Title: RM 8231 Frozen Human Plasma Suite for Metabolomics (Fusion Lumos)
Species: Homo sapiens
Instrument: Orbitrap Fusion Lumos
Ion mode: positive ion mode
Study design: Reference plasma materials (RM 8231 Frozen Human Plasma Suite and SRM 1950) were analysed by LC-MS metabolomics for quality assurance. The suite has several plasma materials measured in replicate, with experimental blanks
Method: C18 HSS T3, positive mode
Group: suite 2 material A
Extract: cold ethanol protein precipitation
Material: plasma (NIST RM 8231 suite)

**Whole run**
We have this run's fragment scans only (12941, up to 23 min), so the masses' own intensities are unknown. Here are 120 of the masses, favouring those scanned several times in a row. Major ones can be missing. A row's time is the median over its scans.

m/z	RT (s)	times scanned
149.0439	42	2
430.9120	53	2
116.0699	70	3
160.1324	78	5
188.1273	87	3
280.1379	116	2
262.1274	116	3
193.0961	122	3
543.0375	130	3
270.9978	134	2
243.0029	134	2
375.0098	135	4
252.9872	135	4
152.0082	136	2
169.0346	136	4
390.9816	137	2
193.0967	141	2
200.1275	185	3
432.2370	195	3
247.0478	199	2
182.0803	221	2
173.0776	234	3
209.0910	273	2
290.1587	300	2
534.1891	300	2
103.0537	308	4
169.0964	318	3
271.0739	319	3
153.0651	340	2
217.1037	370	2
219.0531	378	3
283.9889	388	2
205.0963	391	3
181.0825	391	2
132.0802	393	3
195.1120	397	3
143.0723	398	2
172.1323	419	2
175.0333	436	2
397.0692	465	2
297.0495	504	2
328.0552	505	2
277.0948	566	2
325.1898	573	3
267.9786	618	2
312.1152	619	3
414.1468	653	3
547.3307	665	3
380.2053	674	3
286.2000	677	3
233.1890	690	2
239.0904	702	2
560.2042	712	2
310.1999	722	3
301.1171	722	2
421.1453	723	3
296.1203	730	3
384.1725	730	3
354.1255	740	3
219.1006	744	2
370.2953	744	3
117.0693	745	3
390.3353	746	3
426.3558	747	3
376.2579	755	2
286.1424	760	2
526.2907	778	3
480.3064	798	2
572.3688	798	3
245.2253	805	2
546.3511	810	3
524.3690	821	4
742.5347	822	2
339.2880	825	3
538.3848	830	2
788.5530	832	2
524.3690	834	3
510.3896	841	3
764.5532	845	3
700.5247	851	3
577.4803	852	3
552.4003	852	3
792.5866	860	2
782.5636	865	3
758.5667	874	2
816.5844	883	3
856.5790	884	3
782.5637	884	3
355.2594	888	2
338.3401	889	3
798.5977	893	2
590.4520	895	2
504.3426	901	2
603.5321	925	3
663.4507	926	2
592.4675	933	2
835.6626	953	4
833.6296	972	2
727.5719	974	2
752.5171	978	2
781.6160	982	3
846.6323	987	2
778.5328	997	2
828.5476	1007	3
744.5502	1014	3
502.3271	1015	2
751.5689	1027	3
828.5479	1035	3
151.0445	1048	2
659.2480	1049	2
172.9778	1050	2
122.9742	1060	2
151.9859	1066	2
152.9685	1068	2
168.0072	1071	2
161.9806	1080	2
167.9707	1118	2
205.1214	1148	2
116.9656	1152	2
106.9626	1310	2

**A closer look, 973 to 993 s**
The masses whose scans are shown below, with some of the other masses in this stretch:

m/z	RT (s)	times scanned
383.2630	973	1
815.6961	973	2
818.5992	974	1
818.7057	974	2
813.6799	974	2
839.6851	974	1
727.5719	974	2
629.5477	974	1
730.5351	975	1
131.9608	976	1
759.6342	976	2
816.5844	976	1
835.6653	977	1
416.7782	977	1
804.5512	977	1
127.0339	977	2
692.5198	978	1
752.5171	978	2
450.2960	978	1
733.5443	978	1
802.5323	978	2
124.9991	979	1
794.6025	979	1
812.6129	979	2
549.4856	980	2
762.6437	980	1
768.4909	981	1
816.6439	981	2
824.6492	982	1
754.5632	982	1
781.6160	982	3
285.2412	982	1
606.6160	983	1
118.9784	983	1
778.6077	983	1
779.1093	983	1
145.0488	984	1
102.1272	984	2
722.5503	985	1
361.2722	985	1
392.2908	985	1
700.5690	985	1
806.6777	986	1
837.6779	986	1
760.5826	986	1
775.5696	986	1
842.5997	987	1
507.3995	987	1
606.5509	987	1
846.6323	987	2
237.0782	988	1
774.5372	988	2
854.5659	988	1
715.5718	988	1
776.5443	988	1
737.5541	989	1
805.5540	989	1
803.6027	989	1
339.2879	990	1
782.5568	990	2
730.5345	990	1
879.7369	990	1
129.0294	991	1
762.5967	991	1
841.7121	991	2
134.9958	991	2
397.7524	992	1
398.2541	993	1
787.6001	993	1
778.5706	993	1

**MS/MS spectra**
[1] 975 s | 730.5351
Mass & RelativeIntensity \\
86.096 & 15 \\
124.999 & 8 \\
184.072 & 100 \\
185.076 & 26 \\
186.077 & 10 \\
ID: PC 32:2, C40H76NO8P, [M+H]+; phosphatidylcholine by its class-specific fragments. Sum composition; the individual chains are not resolved.
Peaks: 86.096 C5H12N+; 124.999 C2H6O4P+; 184.072 C5H15NO4P+

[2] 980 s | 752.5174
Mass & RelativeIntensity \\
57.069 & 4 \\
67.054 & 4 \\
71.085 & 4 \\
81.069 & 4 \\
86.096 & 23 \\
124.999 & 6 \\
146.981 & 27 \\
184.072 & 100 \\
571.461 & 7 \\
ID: Comes out with scan 1, and together they fit one molecule, C40H76NO8P, as [M+H]+ there and [M+Na]+ here. That would make the ion C40H76NNaO8P+.
Peaks: 57.069 C4H9+; 86.096 C5H12N+; 146.981 C2H5NaO4P+

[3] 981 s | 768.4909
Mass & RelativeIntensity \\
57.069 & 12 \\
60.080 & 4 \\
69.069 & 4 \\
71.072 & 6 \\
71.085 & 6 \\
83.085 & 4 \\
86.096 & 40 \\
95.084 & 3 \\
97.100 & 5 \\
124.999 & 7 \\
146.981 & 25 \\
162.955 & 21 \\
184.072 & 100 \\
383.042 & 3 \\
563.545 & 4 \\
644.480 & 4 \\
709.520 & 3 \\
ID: Likely formula C40H76NO8P ([M+K]+, ion C40H76KNO8P+). This ion alone may not settle the call. (p = 0.75).
Peaks: 57.069 C4H9+; 69.069 C5H9+; 71.085 C5H11+; 83.085 C6H11+; 86.096 C5H12N+; 97.100 C7H13+; 162.955 C2H5KO4P+

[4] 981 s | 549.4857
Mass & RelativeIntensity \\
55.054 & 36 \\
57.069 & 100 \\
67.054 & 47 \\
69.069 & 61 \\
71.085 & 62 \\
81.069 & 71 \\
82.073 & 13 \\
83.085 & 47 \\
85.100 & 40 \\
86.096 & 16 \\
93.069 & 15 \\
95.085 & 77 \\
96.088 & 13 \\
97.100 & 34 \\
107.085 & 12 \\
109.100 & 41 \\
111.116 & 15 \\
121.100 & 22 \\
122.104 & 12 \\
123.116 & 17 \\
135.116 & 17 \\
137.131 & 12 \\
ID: Low-mass fragments fit 137.131 C10H17+, 135.116 C10H15+, 123.116 C9H15+, 121.100 C9H13+, 111.116 C8H15+, 109.100 C8H13+, 107.085 C8H11+, 97.100 C7H13+, 95.085 C7H11+, 93.069 C7H9+, 86.096 C5H12N+, 85.100 C6H13+, 83.085 C6H11+, 81.069 C6H9+, 71.085 C5H11+, 69.069 C5H9+, 67.054 C5H7+, 57.069 C4H9+, 55.054 C4H7+.

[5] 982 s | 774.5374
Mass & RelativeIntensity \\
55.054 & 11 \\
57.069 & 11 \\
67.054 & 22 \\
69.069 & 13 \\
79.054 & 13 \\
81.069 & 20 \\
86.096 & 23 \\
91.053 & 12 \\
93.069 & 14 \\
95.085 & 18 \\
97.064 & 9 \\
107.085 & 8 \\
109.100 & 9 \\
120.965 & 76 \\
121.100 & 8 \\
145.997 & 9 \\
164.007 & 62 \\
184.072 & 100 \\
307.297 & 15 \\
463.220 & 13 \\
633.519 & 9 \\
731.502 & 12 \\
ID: Best ion formula, uncertain: C43H78NNaO7P+. (p = 0.59). Likely class: Glycerophospholipids.
Peaks: 55.054 C4H7+; 57.069 C4H9+; 67.054 C5H7+; 69.069 C5H9+; 79.054 C6H7+; 81.069 C6H9+; 86.096 C5H12N+; 91.053 C7H7+; 93.069 C7H9+; 95.085 C7H11+; 97.064 C6H9O+; 107.085 C8H11+; 109.100 C8H13+; 121.100 C9H13+; 145.997 C2H6NNaO3P+; 164.007 C2H8NNaO4P+; 307.297 C21H39O+

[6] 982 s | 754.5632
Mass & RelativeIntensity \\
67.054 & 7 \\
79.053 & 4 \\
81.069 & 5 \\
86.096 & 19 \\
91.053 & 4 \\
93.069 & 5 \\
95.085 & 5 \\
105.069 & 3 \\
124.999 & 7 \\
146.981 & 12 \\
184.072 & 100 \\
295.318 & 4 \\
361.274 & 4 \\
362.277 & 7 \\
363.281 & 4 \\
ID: Low-mass fragments fit 93.069 C7H9+, 86.096 C5H12N+, 67.054 C5H7+.

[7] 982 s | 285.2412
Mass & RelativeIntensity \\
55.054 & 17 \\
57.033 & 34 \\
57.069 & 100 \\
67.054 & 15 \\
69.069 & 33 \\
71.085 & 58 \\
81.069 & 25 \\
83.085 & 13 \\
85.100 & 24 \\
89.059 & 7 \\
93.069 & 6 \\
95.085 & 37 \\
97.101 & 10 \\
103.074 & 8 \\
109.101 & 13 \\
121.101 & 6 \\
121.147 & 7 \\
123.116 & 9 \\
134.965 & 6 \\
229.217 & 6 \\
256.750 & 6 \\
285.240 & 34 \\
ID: Likely formula C17H34O4 ([M+H-H2O]+, ion C17H33O3+). (p = 0.86). Likely class: Glycerolipids.
Peaks: 55.054 C4H7+; 57.033 C3H5O+; 57.069 C4H9+; 67.054 C5H7+; 69.069 C5H9+; 71.085 C5H11+; 81.069 C6H9+; 83.085 C6H11+; 85.100 C6H13+; 93.069 C7H9+; 95.085 C7H11+; 97.101 C7H13+; 103.074 C5H11O2+; 109.101 C8H13+; 123.116 C9H15+; 285.240 C17H33O3+ precursor

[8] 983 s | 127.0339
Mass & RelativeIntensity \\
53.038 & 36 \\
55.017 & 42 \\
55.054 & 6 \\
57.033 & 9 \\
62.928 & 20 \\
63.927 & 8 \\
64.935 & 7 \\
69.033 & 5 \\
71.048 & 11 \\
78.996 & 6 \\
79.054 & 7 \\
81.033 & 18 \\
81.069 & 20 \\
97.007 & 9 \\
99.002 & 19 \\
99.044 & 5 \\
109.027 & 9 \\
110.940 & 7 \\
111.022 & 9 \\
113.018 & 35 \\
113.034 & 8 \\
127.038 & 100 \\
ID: Mass differences fit C2H4 to 99.002. Low-mass fragments fit 71.048 C4H7O+, 53.038 C4H5+.

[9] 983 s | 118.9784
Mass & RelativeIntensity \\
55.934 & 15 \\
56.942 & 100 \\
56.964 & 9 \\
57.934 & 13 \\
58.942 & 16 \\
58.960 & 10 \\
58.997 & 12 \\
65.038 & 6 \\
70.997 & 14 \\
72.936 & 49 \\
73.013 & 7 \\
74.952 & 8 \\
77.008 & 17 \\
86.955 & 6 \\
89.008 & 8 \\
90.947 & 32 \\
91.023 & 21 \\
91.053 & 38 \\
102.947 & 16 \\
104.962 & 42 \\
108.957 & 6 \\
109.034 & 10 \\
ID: Likely inorganic or metal-containing ion. (p = 0.80)

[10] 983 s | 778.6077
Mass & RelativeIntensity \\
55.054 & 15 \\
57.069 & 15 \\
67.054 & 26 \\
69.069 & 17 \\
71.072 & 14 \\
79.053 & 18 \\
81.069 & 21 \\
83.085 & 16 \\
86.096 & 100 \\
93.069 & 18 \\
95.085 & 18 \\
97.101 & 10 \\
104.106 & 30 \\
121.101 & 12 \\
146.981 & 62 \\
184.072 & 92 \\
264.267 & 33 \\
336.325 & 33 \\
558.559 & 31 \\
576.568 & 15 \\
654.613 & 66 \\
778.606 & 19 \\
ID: Low-mass fragments fit 121.101 C9H13+, 104.106 C5H14NO+, 97.101 C7H13+, 95.085 C7H11+, 93.069 C7H9+, 86.096 C5H12N+, 83.085 C6H11+, 81.069 C6H9+, 79.053 C6H7+, 69.069 C5H9+, 67.054 C5H7+, 57.069 C4H9+, 55.054 C4H7+. Often a marker: 104.106 (choline); isomers are possible.

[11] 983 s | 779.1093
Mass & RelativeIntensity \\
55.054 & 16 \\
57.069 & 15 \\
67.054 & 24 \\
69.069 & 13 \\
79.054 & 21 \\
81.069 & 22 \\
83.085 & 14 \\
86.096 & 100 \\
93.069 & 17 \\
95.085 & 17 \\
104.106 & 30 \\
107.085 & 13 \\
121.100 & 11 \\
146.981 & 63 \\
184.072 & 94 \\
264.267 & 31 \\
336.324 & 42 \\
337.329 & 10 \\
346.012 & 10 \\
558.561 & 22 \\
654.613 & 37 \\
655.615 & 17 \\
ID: Low-mass fragments fit 121.100 C9H13+, 107.085 C8H11+, 104.106 C5H14NO+, 95.085 C7H11+, 93.069 C7H9+, 86.096 C5H12N+, 83.085 C6H11+, 81.069 C6H9+, 79.054 C6H7+, 69.069 C5H9+, 67.054 C5H7+, 57.069 C4H9+, 55.054 C4H7+. Often a marker: 104.106 (choline); isomers are possible.

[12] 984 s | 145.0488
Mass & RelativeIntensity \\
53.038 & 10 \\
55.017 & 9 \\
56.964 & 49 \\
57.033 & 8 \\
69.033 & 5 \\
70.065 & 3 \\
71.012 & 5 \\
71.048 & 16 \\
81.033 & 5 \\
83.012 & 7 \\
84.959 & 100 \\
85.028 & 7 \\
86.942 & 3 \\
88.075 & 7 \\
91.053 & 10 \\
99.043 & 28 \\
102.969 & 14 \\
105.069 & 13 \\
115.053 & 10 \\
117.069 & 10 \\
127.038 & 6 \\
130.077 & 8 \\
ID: Ion formula C6H9O4+; adduct and structure open. Much of the strong signal is not assigned to this ion.

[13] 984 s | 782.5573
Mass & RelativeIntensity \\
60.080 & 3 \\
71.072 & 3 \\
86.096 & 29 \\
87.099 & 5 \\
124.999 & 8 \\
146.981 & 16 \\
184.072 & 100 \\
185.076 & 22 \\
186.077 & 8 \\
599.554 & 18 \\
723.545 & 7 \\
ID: Probably PC 36:5, C44H78NO8P, as [M+H]+. The selected precursor is its M+2 isotope peak. (p = 0.75)

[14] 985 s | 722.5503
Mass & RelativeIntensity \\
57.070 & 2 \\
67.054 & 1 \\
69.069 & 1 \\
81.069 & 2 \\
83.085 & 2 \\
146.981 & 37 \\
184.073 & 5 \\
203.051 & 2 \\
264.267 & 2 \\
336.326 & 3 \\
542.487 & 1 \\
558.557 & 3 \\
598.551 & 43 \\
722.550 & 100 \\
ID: Best ion formula, uncertain: C40H77NNaO8+.

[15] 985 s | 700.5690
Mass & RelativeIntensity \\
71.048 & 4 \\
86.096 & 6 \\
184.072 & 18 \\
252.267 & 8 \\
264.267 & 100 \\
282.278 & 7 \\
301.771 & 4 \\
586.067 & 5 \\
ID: HexCer 18:1;O2/16:0, C40H77NO8, [M+H]+; hexosylceramide by its class-specific fragments.
Peaks: 252.267 C17H34N+; 264.267 C18H34N+

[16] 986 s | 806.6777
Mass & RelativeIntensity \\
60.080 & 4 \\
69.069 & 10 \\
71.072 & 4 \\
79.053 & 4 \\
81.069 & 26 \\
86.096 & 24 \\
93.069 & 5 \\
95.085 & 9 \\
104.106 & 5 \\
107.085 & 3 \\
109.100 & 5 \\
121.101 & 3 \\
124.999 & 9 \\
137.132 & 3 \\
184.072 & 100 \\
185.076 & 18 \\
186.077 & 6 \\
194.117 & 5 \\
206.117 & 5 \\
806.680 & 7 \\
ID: Low-mass fragments fit 109.100 C8H13+, 104.106 C5H14NO+, 95.085 C7H11+, 93.069 C7H9+, 86.096 C5H12N+, 81.069 C6H9+, 69.069 C5H9+.

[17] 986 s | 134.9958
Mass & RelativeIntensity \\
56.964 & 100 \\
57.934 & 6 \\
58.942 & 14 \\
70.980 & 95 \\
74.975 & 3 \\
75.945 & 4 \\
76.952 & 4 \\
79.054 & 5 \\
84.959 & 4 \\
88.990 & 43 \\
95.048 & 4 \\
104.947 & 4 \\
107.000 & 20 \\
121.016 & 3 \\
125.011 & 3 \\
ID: Probably not a sample metabolite as such: calcium adduct ion, CaC2H7O4+. (p = 0.93)

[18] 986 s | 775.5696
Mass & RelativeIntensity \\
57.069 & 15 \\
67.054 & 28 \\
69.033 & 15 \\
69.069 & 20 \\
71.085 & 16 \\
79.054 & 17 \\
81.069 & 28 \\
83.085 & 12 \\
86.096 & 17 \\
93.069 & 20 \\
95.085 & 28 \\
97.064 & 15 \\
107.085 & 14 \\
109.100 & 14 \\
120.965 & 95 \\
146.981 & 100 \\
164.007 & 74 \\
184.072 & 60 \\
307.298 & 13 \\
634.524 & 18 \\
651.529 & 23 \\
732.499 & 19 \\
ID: Best ion formula, uncertain: C45H80N2O6P+. A better scan would help confirm this. (p = 0.66).
Peaks: 57.069 C4H9+; 67.054 C5H7+; 69.033 C4H5O+; 69.069 C5H9+; 71.085 C5H11+; 79.054 C6H7+; 81.069 C6H9+; 83.085 C6H11+; 86.096 C5H12N+; 93.069 C7H9+; 95.085 C7H11+; 97.064 C6H9O+; 107.085 C8H11+; 109.100 C8H13+; 184.072 C5H15NO4P+

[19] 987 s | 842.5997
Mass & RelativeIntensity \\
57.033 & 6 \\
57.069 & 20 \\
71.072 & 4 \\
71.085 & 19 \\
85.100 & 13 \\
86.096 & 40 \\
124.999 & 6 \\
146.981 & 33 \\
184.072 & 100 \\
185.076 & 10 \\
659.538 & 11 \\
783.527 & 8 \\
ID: Best ion formula, uncertain: C48H86NNaO7P+. This ion alone may not settle the call. (p = 0.87).
Peaks: 57.033 C3H5O+; 57.069 C4H9+; 71.085 C5H11+; 85.100 C6H13+; 86.096 C5H12N+; 146.981 C2H5NaO4P+; 783.527 C45H77NaO7P+ loss of C3H9N

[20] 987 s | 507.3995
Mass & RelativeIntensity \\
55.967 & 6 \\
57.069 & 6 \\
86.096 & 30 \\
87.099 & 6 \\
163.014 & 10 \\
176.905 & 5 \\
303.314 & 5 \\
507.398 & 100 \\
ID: Low-mass fragments fit 86.096 C5H12N+, 57.069 C4H9+. Often a marker: 86.096 (leucine or isoleucine immonium); isomers are possible.

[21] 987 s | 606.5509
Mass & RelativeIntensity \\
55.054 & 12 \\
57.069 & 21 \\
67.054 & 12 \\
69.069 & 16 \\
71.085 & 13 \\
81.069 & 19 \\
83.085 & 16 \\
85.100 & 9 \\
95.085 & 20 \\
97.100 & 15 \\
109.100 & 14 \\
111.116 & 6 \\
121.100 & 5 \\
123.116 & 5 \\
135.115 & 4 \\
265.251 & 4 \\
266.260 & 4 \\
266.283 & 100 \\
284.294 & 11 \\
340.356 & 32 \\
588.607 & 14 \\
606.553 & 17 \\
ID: Low-mass fragments fit 123.116 C9H15+, 111.116 C8H15+, 109.100 C8H13+, 97.100 C7H13+, 95.085 C7H11+, 85.100 C6H13+, 83.085 C6H11+, 81.069 C6H9+, 71.085 C5H11+, 69.069 C5H9+, 67.054 C5H7+, 57.069 C4H9+, 55.054 C4H7+.

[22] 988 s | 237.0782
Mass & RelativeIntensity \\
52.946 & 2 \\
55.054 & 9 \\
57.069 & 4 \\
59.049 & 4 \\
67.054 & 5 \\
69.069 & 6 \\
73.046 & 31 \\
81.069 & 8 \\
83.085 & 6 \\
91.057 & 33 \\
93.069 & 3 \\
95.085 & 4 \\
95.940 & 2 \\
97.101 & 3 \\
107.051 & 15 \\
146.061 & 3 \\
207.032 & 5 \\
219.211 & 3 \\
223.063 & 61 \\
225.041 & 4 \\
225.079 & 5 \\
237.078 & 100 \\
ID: Likely siloxane background ion. (p = 0.95)

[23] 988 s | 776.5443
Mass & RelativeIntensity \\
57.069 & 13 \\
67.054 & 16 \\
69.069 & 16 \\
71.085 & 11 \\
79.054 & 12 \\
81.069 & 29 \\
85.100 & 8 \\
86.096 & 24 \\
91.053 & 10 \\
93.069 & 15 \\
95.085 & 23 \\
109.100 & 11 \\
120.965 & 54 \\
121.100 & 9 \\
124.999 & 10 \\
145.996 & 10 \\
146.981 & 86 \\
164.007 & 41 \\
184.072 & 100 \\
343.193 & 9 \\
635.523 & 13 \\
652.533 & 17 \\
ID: Mass differences fit C2H8NO4P to 635.523. Low-mass fragments fit 121.100 C9H13+, 109.100 C8H13+, 95.085 C7H11+, 93.069 C7H9+, 91.053 C7H7+, 86.096 C5H12N+, 85.100 C6H13+, 81.069 C6H9+, 79.054 C6H7+, 71.085 C5H11+, 69.069 C5H9+, 67.054 C5H7+, 57.069 C4H9+.

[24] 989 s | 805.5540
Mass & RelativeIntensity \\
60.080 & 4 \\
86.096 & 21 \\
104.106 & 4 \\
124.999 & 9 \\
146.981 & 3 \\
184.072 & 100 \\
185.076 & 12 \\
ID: [M+H]+ of PC 38:7, C46H78NO8P. The selected precursor is its M+1 isotope peak. (p = 0.92)

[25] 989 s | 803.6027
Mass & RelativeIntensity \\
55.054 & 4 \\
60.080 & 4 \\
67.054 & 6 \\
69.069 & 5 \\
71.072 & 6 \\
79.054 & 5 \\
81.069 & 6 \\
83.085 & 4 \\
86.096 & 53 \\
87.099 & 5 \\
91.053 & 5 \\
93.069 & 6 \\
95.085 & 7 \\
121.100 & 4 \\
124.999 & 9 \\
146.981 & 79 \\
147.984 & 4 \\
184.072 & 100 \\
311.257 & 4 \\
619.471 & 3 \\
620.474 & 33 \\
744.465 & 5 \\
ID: A weak lead: SM 42:7;O2, C47H83N2O6P, [M+H]+. (p = 0.60).
Peaks: 67.054 C5H7+; 69.069 C5H9+; 79.054 C6H7+; 81.069 C6H9+; 83.085 C6H11+; 86.096 C5H12N+; 91.053 C7H7+; 93.069 C7H9+; 95.085 C7H11+; 124.999 C2H6O4P+; 184.072 C5H15NO4P+; 311.257 C19H35O3+; 620.474 C37H67NO4P+

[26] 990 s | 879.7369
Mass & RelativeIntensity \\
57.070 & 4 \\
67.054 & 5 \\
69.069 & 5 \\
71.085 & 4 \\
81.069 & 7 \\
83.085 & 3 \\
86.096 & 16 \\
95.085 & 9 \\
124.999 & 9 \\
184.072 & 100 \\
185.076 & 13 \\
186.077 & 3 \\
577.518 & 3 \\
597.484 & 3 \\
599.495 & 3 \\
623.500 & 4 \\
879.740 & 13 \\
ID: Low-mass fragments fit 95.085 C7H11+, 86.096 C5H12N+, 81.069 C6H9+, 67.054 C5H7+.

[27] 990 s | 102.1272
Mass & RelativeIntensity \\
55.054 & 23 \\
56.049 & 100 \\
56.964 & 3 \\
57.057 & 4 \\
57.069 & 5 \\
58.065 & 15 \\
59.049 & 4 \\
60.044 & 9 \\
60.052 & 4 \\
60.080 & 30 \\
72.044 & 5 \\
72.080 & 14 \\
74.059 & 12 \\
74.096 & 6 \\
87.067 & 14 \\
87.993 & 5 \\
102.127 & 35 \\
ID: Likely formula C6H15N ([M+H]+, ion C6H16N+).

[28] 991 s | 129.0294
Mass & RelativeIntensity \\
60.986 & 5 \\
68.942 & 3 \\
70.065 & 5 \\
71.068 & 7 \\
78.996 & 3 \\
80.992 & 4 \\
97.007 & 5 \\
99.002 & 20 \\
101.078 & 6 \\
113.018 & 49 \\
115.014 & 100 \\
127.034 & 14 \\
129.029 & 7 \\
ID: Probably not a sample metabolite as such: magnesium adduct ion, MgC6H5N2+. (p = 0.91)

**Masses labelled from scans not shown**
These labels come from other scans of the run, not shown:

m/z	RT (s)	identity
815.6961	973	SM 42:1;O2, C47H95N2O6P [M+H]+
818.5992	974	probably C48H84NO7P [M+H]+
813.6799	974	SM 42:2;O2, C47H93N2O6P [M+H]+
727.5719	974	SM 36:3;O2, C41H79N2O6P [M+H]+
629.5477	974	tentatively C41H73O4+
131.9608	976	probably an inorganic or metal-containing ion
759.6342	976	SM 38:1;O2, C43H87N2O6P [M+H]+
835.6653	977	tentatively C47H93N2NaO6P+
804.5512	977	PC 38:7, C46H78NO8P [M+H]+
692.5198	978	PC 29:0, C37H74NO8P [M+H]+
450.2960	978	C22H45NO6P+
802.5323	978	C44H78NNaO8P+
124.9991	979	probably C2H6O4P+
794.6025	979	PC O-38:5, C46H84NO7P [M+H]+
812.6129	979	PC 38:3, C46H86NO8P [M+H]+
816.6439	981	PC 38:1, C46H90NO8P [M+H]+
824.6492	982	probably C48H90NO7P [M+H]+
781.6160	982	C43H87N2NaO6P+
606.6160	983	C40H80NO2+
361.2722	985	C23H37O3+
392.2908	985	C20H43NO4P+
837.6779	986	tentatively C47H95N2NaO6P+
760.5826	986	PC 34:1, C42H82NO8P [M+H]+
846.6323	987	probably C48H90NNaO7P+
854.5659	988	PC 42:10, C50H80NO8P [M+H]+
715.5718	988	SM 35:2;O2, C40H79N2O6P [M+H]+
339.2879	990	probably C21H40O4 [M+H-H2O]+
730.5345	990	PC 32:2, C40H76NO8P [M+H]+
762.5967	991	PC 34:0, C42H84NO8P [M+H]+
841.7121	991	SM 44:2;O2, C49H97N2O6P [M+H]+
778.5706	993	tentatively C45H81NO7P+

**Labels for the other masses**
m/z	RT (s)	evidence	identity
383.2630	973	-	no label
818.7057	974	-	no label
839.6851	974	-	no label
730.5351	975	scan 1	PC 32:2, C40H76NO8P [M+H]+
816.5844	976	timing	probably [M+Na]+ of the molecule that gives 794.6025 (PC O-38:5)
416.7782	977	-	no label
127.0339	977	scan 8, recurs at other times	no label (perhaps background, or a peak's tail)
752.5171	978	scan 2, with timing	probably [M+Na]+ of the molecule that gives 730.5351 (PC 32:2)
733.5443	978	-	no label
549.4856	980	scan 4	no label
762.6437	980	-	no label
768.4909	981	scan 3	probably C40H76NO8P [M+K]+
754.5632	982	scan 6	no label
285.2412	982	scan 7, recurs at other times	probably C17H34O4 [M+H-H2O]+ (perhaps background, or a peak's tail)
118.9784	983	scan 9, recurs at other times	probably an inorganic or metal-containing ion (perhaps background, or a peak's tail)
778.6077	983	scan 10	no label
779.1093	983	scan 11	no label
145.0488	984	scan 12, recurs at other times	probably C6H9O4+ (the spectrum may be mixed) (perhaps background, or a peak's tail)
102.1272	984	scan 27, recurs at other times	probably C6H15N [M+H]+ (perhaps background, or a peak's tail)
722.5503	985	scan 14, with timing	probably [M+Na]+ of the molecule that gives 700.5690 (HexCer 18:1;O2/16:0)
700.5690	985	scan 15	HexCer 18:1;O2/16:0, C40H77NO8 [M+H]+
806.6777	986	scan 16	no label
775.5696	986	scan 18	tentatively C45H80N2O6P+
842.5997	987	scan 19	tentatively C48H86NNaO7P+
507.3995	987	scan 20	no label
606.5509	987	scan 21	no label
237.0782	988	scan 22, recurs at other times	probably a siloxane background ion (perhaps background, or a peak's tail)
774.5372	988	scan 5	tentatively C43H78NNaO7P+
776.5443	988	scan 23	no label
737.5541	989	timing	probably [M+Na]+ of the molecule that gives 715.5718 (SM 35:2;O2)
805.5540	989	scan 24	perhaps an isotope peak of C46H79NO8P+
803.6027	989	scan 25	tentatively SM 42:7;O2, C47H83N2O6P [M+H]+
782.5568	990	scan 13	perhaps an isotope peak of C44H79NO8P+
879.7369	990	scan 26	no label
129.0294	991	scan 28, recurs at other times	probably a magnesium adduct ion (perhaps background, or a peak's tail)
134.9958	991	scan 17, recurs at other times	probably a calcium adduct ion (perhaps background, or a peak's tail)
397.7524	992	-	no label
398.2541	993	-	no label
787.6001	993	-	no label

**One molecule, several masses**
- At 975 s, 2 masses probably come from one molecule, PC 32:2 (C40H76NO8P): 730.5351 [M+H]+ and 752.5171 [M+Na]+.
- At 979 s, 2 masses probably come from one molecule, PC O-38:5 (C46H84NO7P): 794.6025 [M+H]+ and 816.5844 [M+Na]+.
- At 985 s, 2 masses probably come from one molecule, HexCer 18:1;O2/16:0 (C40H77NO8): 700.5690 [M+H]+ and 722.5503 [M+Na]+.
- At 988 s, 2 masses probably come from one molecule, SM 35:2;O2 (C40H79N2O6P): 715.5718 [M+H]+ and 737.5541 [M+Na]+.